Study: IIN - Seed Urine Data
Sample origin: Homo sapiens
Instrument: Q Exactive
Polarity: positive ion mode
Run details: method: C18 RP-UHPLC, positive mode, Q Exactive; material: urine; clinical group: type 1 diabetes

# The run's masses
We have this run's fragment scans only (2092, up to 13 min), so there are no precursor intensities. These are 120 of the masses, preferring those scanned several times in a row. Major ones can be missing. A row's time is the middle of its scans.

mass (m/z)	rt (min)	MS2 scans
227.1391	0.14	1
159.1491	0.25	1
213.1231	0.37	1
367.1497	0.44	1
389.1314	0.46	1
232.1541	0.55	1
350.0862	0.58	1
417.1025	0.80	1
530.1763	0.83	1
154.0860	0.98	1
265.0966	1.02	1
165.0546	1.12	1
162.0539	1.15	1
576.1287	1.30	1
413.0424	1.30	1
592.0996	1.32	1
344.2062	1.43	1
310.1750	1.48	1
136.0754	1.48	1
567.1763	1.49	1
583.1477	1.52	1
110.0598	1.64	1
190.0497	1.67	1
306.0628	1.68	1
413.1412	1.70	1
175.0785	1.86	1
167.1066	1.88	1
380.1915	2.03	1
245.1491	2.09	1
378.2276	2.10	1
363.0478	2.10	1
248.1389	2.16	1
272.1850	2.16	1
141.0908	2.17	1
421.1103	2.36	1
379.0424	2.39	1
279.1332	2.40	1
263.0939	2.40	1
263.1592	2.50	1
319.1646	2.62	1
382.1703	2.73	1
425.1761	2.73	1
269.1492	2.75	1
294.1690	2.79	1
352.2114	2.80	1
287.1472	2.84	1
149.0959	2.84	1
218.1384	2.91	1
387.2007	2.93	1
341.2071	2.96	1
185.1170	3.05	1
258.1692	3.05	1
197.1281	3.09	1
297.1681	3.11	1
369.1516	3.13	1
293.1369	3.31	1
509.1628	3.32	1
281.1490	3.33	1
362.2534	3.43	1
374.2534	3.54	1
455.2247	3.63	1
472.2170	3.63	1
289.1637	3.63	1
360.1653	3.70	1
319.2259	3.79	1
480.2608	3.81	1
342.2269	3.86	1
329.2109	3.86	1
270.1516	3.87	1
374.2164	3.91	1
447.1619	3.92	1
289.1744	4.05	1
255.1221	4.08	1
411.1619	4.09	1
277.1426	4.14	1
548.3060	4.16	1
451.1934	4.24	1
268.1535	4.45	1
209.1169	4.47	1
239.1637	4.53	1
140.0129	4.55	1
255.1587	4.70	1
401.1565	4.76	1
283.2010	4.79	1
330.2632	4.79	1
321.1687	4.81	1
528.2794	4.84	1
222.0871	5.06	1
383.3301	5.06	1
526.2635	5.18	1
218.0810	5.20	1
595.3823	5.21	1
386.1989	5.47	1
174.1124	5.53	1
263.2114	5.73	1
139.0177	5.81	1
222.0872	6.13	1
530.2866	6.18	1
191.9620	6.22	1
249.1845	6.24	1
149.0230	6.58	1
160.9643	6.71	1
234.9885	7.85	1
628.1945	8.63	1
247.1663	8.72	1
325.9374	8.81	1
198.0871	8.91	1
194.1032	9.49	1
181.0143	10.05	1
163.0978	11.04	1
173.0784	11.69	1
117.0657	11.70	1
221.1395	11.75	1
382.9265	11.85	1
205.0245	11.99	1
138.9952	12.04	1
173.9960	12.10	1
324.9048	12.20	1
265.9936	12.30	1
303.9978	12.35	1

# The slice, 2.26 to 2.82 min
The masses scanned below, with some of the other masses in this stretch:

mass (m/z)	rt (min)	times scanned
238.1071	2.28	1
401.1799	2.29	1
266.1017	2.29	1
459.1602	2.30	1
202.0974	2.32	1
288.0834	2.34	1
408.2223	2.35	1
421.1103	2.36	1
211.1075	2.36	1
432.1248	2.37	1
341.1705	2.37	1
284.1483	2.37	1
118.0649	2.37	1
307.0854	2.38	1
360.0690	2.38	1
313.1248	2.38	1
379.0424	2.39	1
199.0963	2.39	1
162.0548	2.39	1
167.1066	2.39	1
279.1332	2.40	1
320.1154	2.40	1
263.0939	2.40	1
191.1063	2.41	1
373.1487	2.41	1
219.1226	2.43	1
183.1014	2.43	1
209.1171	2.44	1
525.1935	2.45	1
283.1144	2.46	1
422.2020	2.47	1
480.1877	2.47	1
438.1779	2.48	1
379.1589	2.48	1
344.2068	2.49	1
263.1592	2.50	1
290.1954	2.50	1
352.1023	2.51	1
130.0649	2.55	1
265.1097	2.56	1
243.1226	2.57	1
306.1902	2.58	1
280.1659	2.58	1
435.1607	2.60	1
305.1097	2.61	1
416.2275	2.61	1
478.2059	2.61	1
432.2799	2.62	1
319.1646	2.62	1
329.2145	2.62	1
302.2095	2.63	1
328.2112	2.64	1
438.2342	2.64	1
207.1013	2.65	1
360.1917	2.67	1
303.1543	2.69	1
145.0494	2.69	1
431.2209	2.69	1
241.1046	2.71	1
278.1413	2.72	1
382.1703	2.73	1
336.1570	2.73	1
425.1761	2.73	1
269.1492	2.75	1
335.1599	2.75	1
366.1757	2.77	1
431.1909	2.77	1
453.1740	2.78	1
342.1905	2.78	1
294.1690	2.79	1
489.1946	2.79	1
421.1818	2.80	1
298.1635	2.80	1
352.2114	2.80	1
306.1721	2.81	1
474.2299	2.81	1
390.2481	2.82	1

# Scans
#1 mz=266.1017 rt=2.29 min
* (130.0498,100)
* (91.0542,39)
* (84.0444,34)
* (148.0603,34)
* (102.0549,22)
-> [M+H]+ of N-Phenylacetylglutamic acid (C13H15NO5); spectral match. O=C(O)CCC(NC(=O)Cc1ccccc1)C(=O)O.
Fragment ions:
- 84.0444 C4H6NO+
- 91.0542 C7H7+ benzyl/tropylium
- 102.0549 C4H8NO2+
- 130.0498 C5H8NO3+
- 148.0603 C5H10NO4+ (piece *NC(CCC(=O)O)C(=O)O)

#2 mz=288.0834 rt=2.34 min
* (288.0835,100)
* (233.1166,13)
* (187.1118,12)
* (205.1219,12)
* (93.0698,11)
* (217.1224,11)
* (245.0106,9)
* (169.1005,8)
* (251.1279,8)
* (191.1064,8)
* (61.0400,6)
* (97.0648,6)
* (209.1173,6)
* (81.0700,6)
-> Elutes with scan 1, and the two masses fit one molecule, C13H15NO5, as [M+H]+ there and [M+Na]+ here. So this ion is probably C13H15NNaO5+.
Fragment ions:
- 81.0700 C6H9+
- 93.0698 C7H9+
- 97.0648 C6H9O+
- 191.1064 C12H15O2+ loss of CNNaO3
- 288.0835 C13H15NNaO5+ (precursor)

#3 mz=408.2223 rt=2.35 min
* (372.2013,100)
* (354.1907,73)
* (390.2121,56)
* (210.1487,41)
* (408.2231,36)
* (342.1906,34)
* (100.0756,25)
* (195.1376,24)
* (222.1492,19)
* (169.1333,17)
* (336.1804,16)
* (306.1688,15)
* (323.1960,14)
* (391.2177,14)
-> Likely formula C18H33NO9 ([M+H]+, ion C18H34NO9+). (p = 0.77).
Fragment ions:
- 100.0756 C5H10NO+
- 195.1376 C12H19O2+
- 210.1487 C12H20NO2+
- 222.1492 C13H20NO2+
- 306.1688 C17H24NO4+
- 336.1804 C18H26NO5+
- 342.1906 C17H28NO6+
- 354.1907 C18H28NO6+ loss of 3 H2O
- 372.2013 C18H30NO7+ loss of 2 H2O
- 390.2121 C18H32NO8+ loss of H2O
- 408.2231 C18H34NO9+ (precursor)

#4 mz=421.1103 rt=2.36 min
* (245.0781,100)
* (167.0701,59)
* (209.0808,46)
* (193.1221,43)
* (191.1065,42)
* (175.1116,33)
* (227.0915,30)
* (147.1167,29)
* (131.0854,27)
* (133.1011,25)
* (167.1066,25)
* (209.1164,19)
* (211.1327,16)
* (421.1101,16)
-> Likely formula C18H22O10 ([M+Na]+, ion C18H22NaO10+). (p = 0.80).
Fragment ions:
- 131.0854 C10H11+
- 133.1011 C10H13+
- 147.1167 C11H15+
- 167.0701 C9H11O3+
- 167.1066 C10H15O2+
- 175.1116 C12H15O+
- 191.1065 C12H15O2+
- 193.1221 C12H17O2+
- 209.0808 C11H13O4+
- 209.1164 C12H17O3+
- 211.1327 C12H19O3+
- 227.0915 C11H15O5+
- 245.0781 C12H14NaO4+
- 421.1101 C18H22NaO10+ (precursor)

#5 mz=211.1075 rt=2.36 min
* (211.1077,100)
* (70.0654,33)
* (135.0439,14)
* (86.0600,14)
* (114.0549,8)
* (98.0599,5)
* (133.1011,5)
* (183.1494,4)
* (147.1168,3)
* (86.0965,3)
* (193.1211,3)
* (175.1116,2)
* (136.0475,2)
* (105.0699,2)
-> Likely formula C10H14N2O3 ([M+H]+, ion C10H15N2O3+). (p = 0.96).
Possible structures for C10H14N2O3 [M+H]+ (probability):
- Cyclic-Pro-hyp, O=C1C2CC(O)CN2C(=O)C2CCCN12, p=0.35
- something else, p=0.65
Fragment ions:
- 70.0654 C4H8N+
- 86.0600 C4H8NO+
- 86.0965 C5H12N+
- 98.0599 C5H8NO+
- 105.0699 C8H9+
- 114.0549 C5H8NO2+ loss of C5H7NO
- 135.0439 C8H7O2+ loss of C2H8N2O
- 211.1077 C10H15N2O3+ (precursor)

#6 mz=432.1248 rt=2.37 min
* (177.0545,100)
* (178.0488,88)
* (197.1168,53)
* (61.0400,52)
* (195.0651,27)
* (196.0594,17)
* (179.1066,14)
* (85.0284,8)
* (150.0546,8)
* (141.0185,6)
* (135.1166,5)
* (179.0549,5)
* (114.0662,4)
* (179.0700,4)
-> Fragments with one fitting formula: 141.0185 C6H5O4+, 135.1166 C10H15+, 85.0284 C4H5O2+. Formula: undetermined. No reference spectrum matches.

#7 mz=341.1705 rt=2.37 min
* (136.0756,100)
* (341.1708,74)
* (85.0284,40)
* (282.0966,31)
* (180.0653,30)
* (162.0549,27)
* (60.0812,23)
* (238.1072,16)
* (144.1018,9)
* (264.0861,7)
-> Best ion formula, uncertain: C16H25N2O6+. (p = 0.66).
Fragment ions:
- 60.0812 C3H10N+
- 85.0284 C4H5O2+
- 136.0756 C8H10NO+
- 144.1018 C7H14NO2+
- 162.0549 C9H8NO2+
- 180.0653 C9H10NO3+
- 238.1072 C12H16NO4+
- 264.0861 C13H14NO5+
- 282.0966 C13H16NO6+ loss of C3H9N
- 341.1708 C16H25N2O6+ (precursor)

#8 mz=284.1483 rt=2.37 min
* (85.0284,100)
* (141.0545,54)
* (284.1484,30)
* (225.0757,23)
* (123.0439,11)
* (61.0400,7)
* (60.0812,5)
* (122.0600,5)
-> Neutral losses: C3H9N to 225.0757. Ranked ion formulas (unconfirmed): C14H22NO5+, score 0.63. If C14H22NO5+: fragments: 225.0757 C11H13O5+, 141.0545 C7H9O3+, 123.0439 C7H7O2+, 122.0600 C7H8NO+, 85.0284 C4H5O2+, 60.0812 C3H10N+. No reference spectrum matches. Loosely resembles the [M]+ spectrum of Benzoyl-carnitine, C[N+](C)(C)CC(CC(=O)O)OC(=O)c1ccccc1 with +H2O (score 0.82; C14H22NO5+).

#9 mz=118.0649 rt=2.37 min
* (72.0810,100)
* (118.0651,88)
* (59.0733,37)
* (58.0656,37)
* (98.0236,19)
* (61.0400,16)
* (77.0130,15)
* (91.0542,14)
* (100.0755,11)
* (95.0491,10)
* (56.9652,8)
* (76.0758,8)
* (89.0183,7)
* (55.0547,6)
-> Best ion formula, uncertain: C8H8N+. Possibly formed in the source.

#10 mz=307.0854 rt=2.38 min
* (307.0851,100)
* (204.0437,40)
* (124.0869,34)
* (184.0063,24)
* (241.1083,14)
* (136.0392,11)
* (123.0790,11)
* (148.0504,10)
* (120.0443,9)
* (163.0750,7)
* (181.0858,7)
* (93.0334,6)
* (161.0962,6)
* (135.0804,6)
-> Tentatively Cc1cc(C)nc(NS(=O)(=O)c2ccc(NC=O)cc2)n1 (C13H14N4O3S, [M+H]+). (p = 0.69).
Possible structures for C13H14N4O3S [M+H]+ (probability):
- Cc1cc(C)nc(NS(=O)(=O)c2ccc(NC=O)cc2)n1, p=0.69
- something else, p=0.31
Fragment ions:
- 93.0334 C6H5O+
- 120.0443 C7H6NO+
- 123.0790 C6H9N3+•
- 124.0869 C6H10N3+
- 135.0804 C9H11O+
- 136.0392 C7H6NO2+
- 148.0504 C7H6N3O+
- 161.0962 C11H13O+
- 163.0750 C10H11O2+
- 181.0858 C10H13O3+
- 184.0063 C7H6NO3S+
- 204.0437 C6H10N3O3S+
- 241.1083 C13H13N4O+ loss of H2O2S
- 307.0851 C13H15N4O3S+ (precursor)

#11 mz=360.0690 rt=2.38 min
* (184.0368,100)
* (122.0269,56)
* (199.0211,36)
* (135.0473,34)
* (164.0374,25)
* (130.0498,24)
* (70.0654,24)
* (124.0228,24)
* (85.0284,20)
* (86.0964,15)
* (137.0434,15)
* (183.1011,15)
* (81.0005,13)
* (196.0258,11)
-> Likely formula C15H15NO8 ([M+Na]+, ion C15H15NNaO8+). A better scan would help confirm this. (p = 0.77).
Fragment ions:
- 70.0654 C4H8N+
- 85.0284 C4H5O2+
- 130.0498 C5H8NO3+
- 137.0434 C4H9O5+
- 184.0368 C9H7NNaO2+
- 199.0211 C6H8NaO6+

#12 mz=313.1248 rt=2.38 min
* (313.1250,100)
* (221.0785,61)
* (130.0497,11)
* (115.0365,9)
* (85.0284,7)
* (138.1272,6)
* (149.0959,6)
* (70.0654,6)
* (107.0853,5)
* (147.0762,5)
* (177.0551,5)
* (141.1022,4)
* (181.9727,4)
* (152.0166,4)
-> Best ion formula, uncertain: C13H22NaO7+. This ion alone may not settle the call. (p = 0.88).
Fragment ions:
- 85.0284 C4H5O2+
- 107.0853 C8H11+
- 115.0365 C3H8NaO3+
- 149.0959 C10H13O+
- 177.0551 C10H9O3+
- 221.0785 C10H14NaO4+ loss of C3H8O3
- 313.1250 C13H22NaO7+ (precursor)

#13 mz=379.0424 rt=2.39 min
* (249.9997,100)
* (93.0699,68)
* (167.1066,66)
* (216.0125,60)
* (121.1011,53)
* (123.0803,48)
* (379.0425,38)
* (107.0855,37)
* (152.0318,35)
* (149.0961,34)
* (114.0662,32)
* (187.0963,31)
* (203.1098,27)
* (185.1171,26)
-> Likely formula C11H20N2O5S3 ([M+Na]+, ion C11H20N2NaO5S3+). This ion alone may not settle the call. (p = 0.81).
Fragment ions:
- 93.0699 C7H9+
- 107.0855 C8H11+
- 121.1011 C9H13+
- 123.0803 C8H11O+
- 149.0961 C10H13O+
- 152.0318 C5H7NNaO3+
- 167.1066 C10H15O2+
- 185.1171 C10H17O3+
- 187.0963 C9H15O4+
- 203.1098 C10H19O2S+
- 216.0125 C6H11NNaO2S2+
- 249.9997 C6H13NNaO2S3+
- 379.0425 C11H20N2NaO5S3+ (precursor)

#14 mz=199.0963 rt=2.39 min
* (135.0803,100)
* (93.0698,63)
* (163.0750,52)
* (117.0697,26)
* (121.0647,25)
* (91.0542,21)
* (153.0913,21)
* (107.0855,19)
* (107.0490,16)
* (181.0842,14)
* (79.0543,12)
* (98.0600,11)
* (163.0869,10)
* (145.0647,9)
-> Likely formula C10H14O4 ([M+H]+, ion C10H15O4+). (p = 0.88).
Fragment ions:
- 79.0543 C6H7+
- 91.0542 C7H7+
- 93.0698 C7H9+
- 107.0490 C7H7O+ loss of C3H8O3
- 107.0855 C8H11+ loss of C2H4O4
- 117.0697 C9H9+
- 121.0647 C8H9O+ loss of C2H6O3
- 135.0803 C9H11O+ loss of CH2O2 + H2O
- 145.0647 C10H9O+ loss of 3 H2O
- 153.0913 C9H13O2+ loss of CH2O2
- 163.0750 C10H11O2+ loss of 2 H2O

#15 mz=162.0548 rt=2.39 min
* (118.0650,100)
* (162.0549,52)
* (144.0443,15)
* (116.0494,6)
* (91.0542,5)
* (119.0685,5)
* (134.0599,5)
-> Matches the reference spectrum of Indole-3-carboxylic acid. Formula C9H7NO2, ion [M+H]+, structure c12ccccc1c(C(=O)O)c[nH]2.
Fragment ions:
- 91.0542 C7H7+ loss of C2HNO2
- 116.0494 C8H6N+ loss of CH2O2
- 118.0650 C8H8N+ loss of CO2
- 134.0599 C8H8NO+ loss of CO
- 144.0443 C9H6NO+ loss of H2O
- 162.0549 C9H8NO2+ (precursor)

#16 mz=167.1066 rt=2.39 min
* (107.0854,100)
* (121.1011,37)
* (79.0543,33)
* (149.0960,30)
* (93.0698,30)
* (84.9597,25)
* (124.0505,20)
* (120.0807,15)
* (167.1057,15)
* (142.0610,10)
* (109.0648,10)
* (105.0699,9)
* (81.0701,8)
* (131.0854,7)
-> Neutral losses: H2O to 149.0960, CH2O2 to 121.1011, C2H4O2 to 107.0854. Ranked ion formulas (unconfirmed): C10H15O2+, score 0.88. If C10H15O2+: assigned ions: 149.0960 C10H13O+, 131.0854 C10H11+, 121.1011 C9H13+, 109.0648 C7H9O+, 107.0854 C8H11+, 105.0699 C8H9+, 93.0698 C7H9+, 81.0701 C6H9+, 79.0543 C6H7+. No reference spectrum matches.

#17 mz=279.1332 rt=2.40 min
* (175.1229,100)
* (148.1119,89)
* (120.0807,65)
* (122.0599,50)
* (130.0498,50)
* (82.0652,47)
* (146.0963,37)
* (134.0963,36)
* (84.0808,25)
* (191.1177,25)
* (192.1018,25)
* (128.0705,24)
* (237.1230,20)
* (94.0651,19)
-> Best ion formula, uncertain: C14H19N2O4+. (p = 0.52).
Fragment ions:
- 82.0652 C5H8N+
- 84.0808 C5H10N+
- 94.0651 C6H8N+
- 120.0807 C8H10N+
- 122.0599 C7H8NO+
- 128.0705 C6H10NO2+
- 130.0498 C5H8NO3+
- 134.0963 C9H12N+
- 146.0963 C10H12N+
- 148.1119 C10H14N+
- 175.1229 C11H15N2+
- 191.1177 C11H15N2O+ loss of C3H4O3
- 192.1018 C11H14NO2+ loss of C3H5NO2
- 237.1230 C12H17N2O3+ loss of C2H2O

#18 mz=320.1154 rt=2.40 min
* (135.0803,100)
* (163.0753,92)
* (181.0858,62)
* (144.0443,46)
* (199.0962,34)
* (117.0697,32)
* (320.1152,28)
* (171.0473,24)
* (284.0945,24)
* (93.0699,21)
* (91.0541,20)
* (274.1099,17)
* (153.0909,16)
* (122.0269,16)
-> Likely formula C13H21NO6S ([M+H]+, ion C13H22NO6S+). (p = 0.95).
Fragment ions:
- 91.0541 C7H7+
- 93.0699 C7H9+
- 117.0697 C9H9+
- 122.0269 C3H8NO2S+
- 135.0803 C9H11O+
- 144.0443 C9H6NO+
- 153.0909 C9H13O2+
- 163.0753 C10H11O2+
- 171.0473 C8H11O2S+
- 181.0858 C10H13O3+
- 199.0962 C10H15O4+
- 274.1099 C12H20NO4S+ loss of CH2O2
- 284.0945 C13H18NO4S+ loss of 2 H2O
- 320.1152 C13H22NO6S+ (precursor)

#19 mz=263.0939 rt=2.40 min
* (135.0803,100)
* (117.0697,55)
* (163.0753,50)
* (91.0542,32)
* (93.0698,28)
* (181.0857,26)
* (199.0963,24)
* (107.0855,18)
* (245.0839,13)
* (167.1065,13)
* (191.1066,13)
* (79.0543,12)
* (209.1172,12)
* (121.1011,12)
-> Neutral losses: H2O to 245.0839. Ranked ion formulas (unconfirmed): C14H16ClN2O+, score 0.74; C11H19O5S+, score 0.19. Top candidate: [M+H]+ of C14H15ClN2O. If C14H16ClN2O+: fragment formulas: 245.0839 C14H14ClN2+, 135.0803 C9H11O+, 121.1011 C9H13+, 117.0697 C9H9+, 107.0855 C8H11+, 93.0698 C7H9+, 91.0542 C7H7+, 79.0543 C6H7+. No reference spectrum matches.

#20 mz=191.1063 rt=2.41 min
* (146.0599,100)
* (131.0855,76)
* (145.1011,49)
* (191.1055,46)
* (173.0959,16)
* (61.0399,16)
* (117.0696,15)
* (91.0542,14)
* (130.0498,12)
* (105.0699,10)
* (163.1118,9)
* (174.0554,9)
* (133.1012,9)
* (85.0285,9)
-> Ion formula C12H15O2+; adduct and structure open. (p = 1.00).
Possible structures (probability):
- Ligustilide, CCCC=C1OC(=O)C2=C1CCC=C2 as [M+H]+, p=0.31
- 2-[4-oxo-5-[(Z)-pent-2-enyl]cyclopent-2-en-1-yl]acetic acid, CCC=CCC1C(=O)C=CC1CC(=O)O as [M+H-H2O]+, p=0.04
- something else, p=0.65
Fragment ions:
- 85.0285 C4H5O2+
- 91.0542 C7H7+
- 105.0699 C8H9+ loss of C4H6O2
- 117.0696 C9H9+ loss of C3H6O2
- 131.0855 C10H11+ loss of C2H4O2
- 133.1012 C10H13+ loss of C2H2O2
- 145.1011 C11H13+ loss of CH2O2
- 163.1118 C11H15O+ loss of CO
- 173.0959 C12H13O+ loss of H2O
- 191.1055 C12H15O2+ (precursor)

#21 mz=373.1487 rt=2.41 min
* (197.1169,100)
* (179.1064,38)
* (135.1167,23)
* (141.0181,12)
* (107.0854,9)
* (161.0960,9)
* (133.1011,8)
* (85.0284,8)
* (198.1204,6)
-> Likely formula C17H24O9 ([M+H]+, ion C17H25O9+). (p = 0.99).
Possible structures for C17H24O9 [M+H]+ (probability):
- CC1(C)CC(OC2OC(C(=O)O)C(O)C(O)C2O)CC2(C)OC(=O)C=C12 (in silico), p=0.18
- something else, p=0.82
Fragment ions:
- 85.0284 C4H5O2+
- 107.0854 C8H11+
- 133.1011 C10H13+
- 135.1167 C10H15+
- 141.0181 C6H5O4+
- 161.0960 C11H13O+
- 179.1064 C11H15O2+
- 197.1169 C11H17O3+

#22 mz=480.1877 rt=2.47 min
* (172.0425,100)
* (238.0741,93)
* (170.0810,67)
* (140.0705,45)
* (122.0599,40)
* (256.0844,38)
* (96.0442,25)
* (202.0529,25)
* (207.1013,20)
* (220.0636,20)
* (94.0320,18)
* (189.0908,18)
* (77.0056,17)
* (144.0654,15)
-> Fragments with one fitting formula: 170.0810 C8H12NO3+, 144.0654 C6H10NO3+, 140.0705 C7H10NO2+, 122.0599 C7H8NO+, 96.0442 C5H6NO+. Formula: undetermined. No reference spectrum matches.

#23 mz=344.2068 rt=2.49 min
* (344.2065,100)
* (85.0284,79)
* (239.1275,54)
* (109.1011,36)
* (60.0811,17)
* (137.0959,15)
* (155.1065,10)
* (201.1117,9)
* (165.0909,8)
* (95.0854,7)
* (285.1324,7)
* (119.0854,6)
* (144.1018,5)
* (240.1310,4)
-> acylcarnitine; CAR 10:2;O2; C17H29NO6; [M+H]+.
Fragment ions:
- 60.0811 C3H10N+
- 85.0284 C4H5O2+
- 95.0854 C7H11+
- 109.1011 C8H13+
- 119.0854 C9H11+
- 137.0959 C9H13O+
- 144.1018 C7H14NO2+
- 155.1065 C9H15O2+
- 165.0909 C10H13O2+
- 201.1117 C10H17O4+
- 239.1275 C13H19O4+
- 285.1324 C14H21O6+ loss of C3H9N
- 344.2065 C17H30NO6+ (precursor)

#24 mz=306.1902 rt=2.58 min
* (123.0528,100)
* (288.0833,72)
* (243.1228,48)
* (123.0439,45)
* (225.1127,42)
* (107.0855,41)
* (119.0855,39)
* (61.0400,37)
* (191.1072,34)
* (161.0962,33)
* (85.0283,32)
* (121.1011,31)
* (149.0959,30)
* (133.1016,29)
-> Ion formula C14H28NO6+; adduct and structure open. This ion alone may not settle the call. (p = 0.90).
Fragment ions:
- 85.0283 C4H5O2+
- 107.0855 C8H11+
- 119.0855 C9H11+
- 121.1011 C9H13+
- 123.0439 C7H7O2+
- 133.1016 C10H13+
- 149.0959 C10H13O+
- 161.0962 C11H13O+
- 191.1072 C12H15O2+
- 225.1127 C12H17O4+
- 243.1228 C12H19O5+

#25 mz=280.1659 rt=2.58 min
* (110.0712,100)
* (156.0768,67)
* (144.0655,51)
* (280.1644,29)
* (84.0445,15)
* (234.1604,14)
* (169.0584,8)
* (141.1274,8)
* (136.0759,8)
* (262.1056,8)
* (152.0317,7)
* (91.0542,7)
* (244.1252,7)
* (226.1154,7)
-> Lipid FA 8:1 amide of histidine (C14H21N3O3, [M+H]+), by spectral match.
Fragment ions:
- 84.0445 C4H6NO+
- 91.0542 C7H7+
- 110.0712 C5H8N3+
- 136.0759 C8H10NO+
- 141.1274 C9H17O+
- 144.0655 C6H10NO3+
- 156.0768 C6H10N3O2+
- 234.1604 C13H20N3O+ loss of CH2O2
- 280.1644 C14H22N3O3+ (precursor)

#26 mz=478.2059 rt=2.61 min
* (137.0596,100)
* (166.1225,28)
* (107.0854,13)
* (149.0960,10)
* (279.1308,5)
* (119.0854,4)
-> Ranked ion formulas (unconfirmed): C24H32NO9+, score 0.82. Top candidate: [M+NH4]+ of C24H28O9. If C24H32NO9+: fragment formulas: 166.1225 C10H16NO+, 149.0960 C10H13O+, 137.0596 C8H9O2+, 119.0854 C9H11+, 107.0854 C8H11+. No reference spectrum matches.

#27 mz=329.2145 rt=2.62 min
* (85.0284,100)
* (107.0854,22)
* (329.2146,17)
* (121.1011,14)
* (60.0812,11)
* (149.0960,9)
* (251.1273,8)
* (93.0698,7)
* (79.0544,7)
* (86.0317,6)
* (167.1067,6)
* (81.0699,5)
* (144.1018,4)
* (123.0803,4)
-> Best ion formula, uncertain: C17H30NO5+. (p = 0.88) Likely class: Fatty Acyls. The selected precursor is its M+1 isotope peak.

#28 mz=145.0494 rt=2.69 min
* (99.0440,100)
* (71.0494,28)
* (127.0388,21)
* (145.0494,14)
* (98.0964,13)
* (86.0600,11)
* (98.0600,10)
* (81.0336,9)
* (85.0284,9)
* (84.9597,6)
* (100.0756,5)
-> Ion formula C6H9O4+; adduct and structure open. Possibly formed in the source. (p = 1.00).
Fragment ions:
- 71.0494 C4H7O+ loss of C2H2O3
- 81.0336 C5H5O+ loss of CH2O2 + H2O
- 85.0284 C4H5O2+ loss of C2H4O2
- 99.0440 C5H7O2+ loss of CH2O2
- 127.0388 C6H7O3+ loss of H2O
- 145.0494 C6H9O4+ (precursor)

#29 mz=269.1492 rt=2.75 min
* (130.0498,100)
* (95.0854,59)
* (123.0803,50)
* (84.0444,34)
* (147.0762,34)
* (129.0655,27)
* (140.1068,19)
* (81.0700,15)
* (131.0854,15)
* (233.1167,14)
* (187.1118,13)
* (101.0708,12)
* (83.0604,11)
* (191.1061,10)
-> Likely formula C13H20N2O4 ([M+H]+, ion C13H21N2O4+). (p = 0.93). Likely class: Carboxylic acids and derivatives.
Fragment ions:
- 81.0700 C6H9+
- 83.0604 C4H7N2+
- 84.0444 C4H6NO+
- 95.0854 C7H11+
- 101.0708 C4H9N2O+
- 123.0803 C8H11O+
- 129.0655 C5H9N2O2+
- 130.0498 C5H8NO3+
- 131.0854 C10H11+
- 140.1068 C8H14NO+
- 147.0762 C5H11N2O3+
- 191.1061 C12H15O2+ loss of CH6N2O2

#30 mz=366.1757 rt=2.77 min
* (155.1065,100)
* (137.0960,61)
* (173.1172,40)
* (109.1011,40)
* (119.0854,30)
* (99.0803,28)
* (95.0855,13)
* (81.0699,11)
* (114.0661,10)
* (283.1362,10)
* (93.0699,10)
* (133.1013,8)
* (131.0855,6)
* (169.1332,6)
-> Likely formula C15H24O9 ([M+NH4]+, ion C15H28NO9+). (p = 0.94).
Fragment ions:
- 81.0699 C6H9+
- 93.0699 C7H9+
- 95.0855 C7H11+
- 99.0803 C6H11O+
- 109.1011 C8H13+
- 119.0854 C9H11+
- 131.0855 C10H11+
- 133.1013 C10H13+
- 137.0960 C9H13O+
- 155.1065 C9H15O2+
- 173.1172 C9H17O3+

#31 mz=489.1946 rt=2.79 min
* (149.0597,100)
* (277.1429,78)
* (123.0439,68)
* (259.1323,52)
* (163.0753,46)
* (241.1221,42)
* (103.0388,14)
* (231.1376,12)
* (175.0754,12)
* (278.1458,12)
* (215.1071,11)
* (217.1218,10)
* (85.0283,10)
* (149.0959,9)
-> Likely formula C22H32O12 ([M+H]+, ion C22H33O12+). (p = 0.97).
Fragment ions:
- 85.0283 C4H5O2+
- 103.0388 C4H7O3+
- 123.0439 C7H7O2+
- 149.0597 C9H9O2+
- 149.0959 C10H13O+
- 163.0753 C10H11O2+
- 175.0754 C11H11O2+
- 215.1071 C14H15O2+
- 217.1218 C14H17O2+
- 231.1376 C15H19O2+
- 241.1221 C16H17O2+
- 259.1323 C16H19O3+
- 277.1429 C16H21O4+

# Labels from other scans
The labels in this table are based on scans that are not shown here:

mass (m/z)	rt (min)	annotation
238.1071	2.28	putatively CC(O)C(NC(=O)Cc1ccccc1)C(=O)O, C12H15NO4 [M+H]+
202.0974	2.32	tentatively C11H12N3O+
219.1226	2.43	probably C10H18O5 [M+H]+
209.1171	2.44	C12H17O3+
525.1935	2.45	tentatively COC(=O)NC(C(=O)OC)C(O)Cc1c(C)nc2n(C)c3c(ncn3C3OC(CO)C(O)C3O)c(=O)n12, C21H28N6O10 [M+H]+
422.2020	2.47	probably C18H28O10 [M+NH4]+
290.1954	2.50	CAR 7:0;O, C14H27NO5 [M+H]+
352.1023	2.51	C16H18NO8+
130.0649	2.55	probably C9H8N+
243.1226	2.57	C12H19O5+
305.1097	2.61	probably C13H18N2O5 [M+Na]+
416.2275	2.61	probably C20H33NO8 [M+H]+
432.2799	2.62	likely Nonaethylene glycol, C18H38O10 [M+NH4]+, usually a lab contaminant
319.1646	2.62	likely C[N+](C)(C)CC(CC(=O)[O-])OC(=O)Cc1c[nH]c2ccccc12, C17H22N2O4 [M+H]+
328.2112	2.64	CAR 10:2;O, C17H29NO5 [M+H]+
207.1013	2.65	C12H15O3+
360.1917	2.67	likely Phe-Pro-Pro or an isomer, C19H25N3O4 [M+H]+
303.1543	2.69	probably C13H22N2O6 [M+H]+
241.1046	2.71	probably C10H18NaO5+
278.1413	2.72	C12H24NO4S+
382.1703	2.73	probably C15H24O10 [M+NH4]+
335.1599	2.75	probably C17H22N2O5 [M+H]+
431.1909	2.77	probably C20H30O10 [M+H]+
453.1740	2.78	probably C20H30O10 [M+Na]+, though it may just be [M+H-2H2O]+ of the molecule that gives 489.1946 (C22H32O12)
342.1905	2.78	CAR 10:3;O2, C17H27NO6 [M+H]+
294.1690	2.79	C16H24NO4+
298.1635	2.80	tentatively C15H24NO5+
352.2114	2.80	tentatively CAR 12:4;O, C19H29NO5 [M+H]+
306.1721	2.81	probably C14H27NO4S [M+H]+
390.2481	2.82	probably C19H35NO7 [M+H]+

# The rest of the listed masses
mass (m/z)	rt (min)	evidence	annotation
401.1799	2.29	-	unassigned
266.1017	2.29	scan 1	putatively N-Phenylacetylglutamic acid, C13H15NO5 [M+H]+
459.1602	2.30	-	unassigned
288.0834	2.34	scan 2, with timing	probably [M+Na]+ of the molecule that gives 266.1017 (putatively N-Phenylacetylglutamic acid)
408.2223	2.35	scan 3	probably C18H33NO9 [M+H]+
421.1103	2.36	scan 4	probably C18H22O10 [M+Na]+
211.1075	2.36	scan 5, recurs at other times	probably C10H14N2O3 [M+H]+ (perhaps background, or a peak's tail)
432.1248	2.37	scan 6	unassigned
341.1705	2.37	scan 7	tentatively C16H25N2O6+
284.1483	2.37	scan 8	unassigned
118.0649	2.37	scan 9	tentatively C8H8N+
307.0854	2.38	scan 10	tentatively Cc1cc(C)nc(NS(=O)(=O)c2ccc(NC=O)cc2)n1, C13H14N4O3S [M+H]+
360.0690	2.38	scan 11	probably C15H15NO8 [M+Na]+
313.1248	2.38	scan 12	tentatively C13H22NaO7+
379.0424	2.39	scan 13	probably C11H20N2O5S3 [M+Na]+
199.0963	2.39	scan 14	probably C10H14O4 [M+H]+
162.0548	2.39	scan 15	putatively Indole-3-carboxylic acid, C9H7NO2 [M+H]+
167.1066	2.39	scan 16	unassigned
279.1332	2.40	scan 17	tentatively C14H19N2O4+
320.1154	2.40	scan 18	probably C13H21NO6S [M+H]+
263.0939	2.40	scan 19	unassigned
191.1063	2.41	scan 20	C12H15O2+
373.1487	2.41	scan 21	probably C17H24O9 [M+H]+
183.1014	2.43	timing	probably [M+H-2H2O]+ of the molecule that gives 219.1226 (C10H18O5)
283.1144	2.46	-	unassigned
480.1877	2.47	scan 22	unassigned
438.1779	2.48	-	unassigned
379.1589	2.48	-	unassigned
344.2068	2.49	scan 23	CAR 10:2;O2, C17H29NO6 [M+H]+
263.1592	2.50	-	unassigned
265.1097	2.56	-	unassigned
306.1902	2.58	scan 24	probably C14H28NO6+
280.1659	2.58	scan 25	putatively FA 8:1 amide of histidine, C14H21N3O3 [M+H]+
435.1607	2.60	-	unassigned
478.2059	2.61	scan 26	unassigned
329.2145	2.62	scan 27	perhaps an isotope peak of C17H30NO5+
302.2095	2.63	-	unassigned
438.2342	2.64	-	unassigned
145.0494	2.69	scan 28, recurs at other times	C6H9O4+ (perhaps background, or a peak's tail)
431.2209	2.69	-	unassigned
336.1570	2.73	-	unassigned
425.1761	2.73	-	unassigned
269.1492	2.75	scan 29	probably C13H20N2O4 [M+H]+
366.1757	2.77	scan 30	probably C15H24O9 [M+NH4]+
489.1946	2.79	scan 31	probably C22H32O12 [M+H]+
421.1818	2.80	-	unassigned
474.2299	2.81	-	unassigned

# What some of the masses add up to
- At 2.29 min, 2 masses probably come from one molecule, putatively N-Phenylacetylglutamic acid (C13H15NO5): 266.1017 [M+H]+ and 288.0834 [M+Na]+.
- At 2.43 min, 2 masses probably come from one molecule, C10H18O5: 219.1226 [M+H]+ and 183.1014 [M+H-2H2O]+.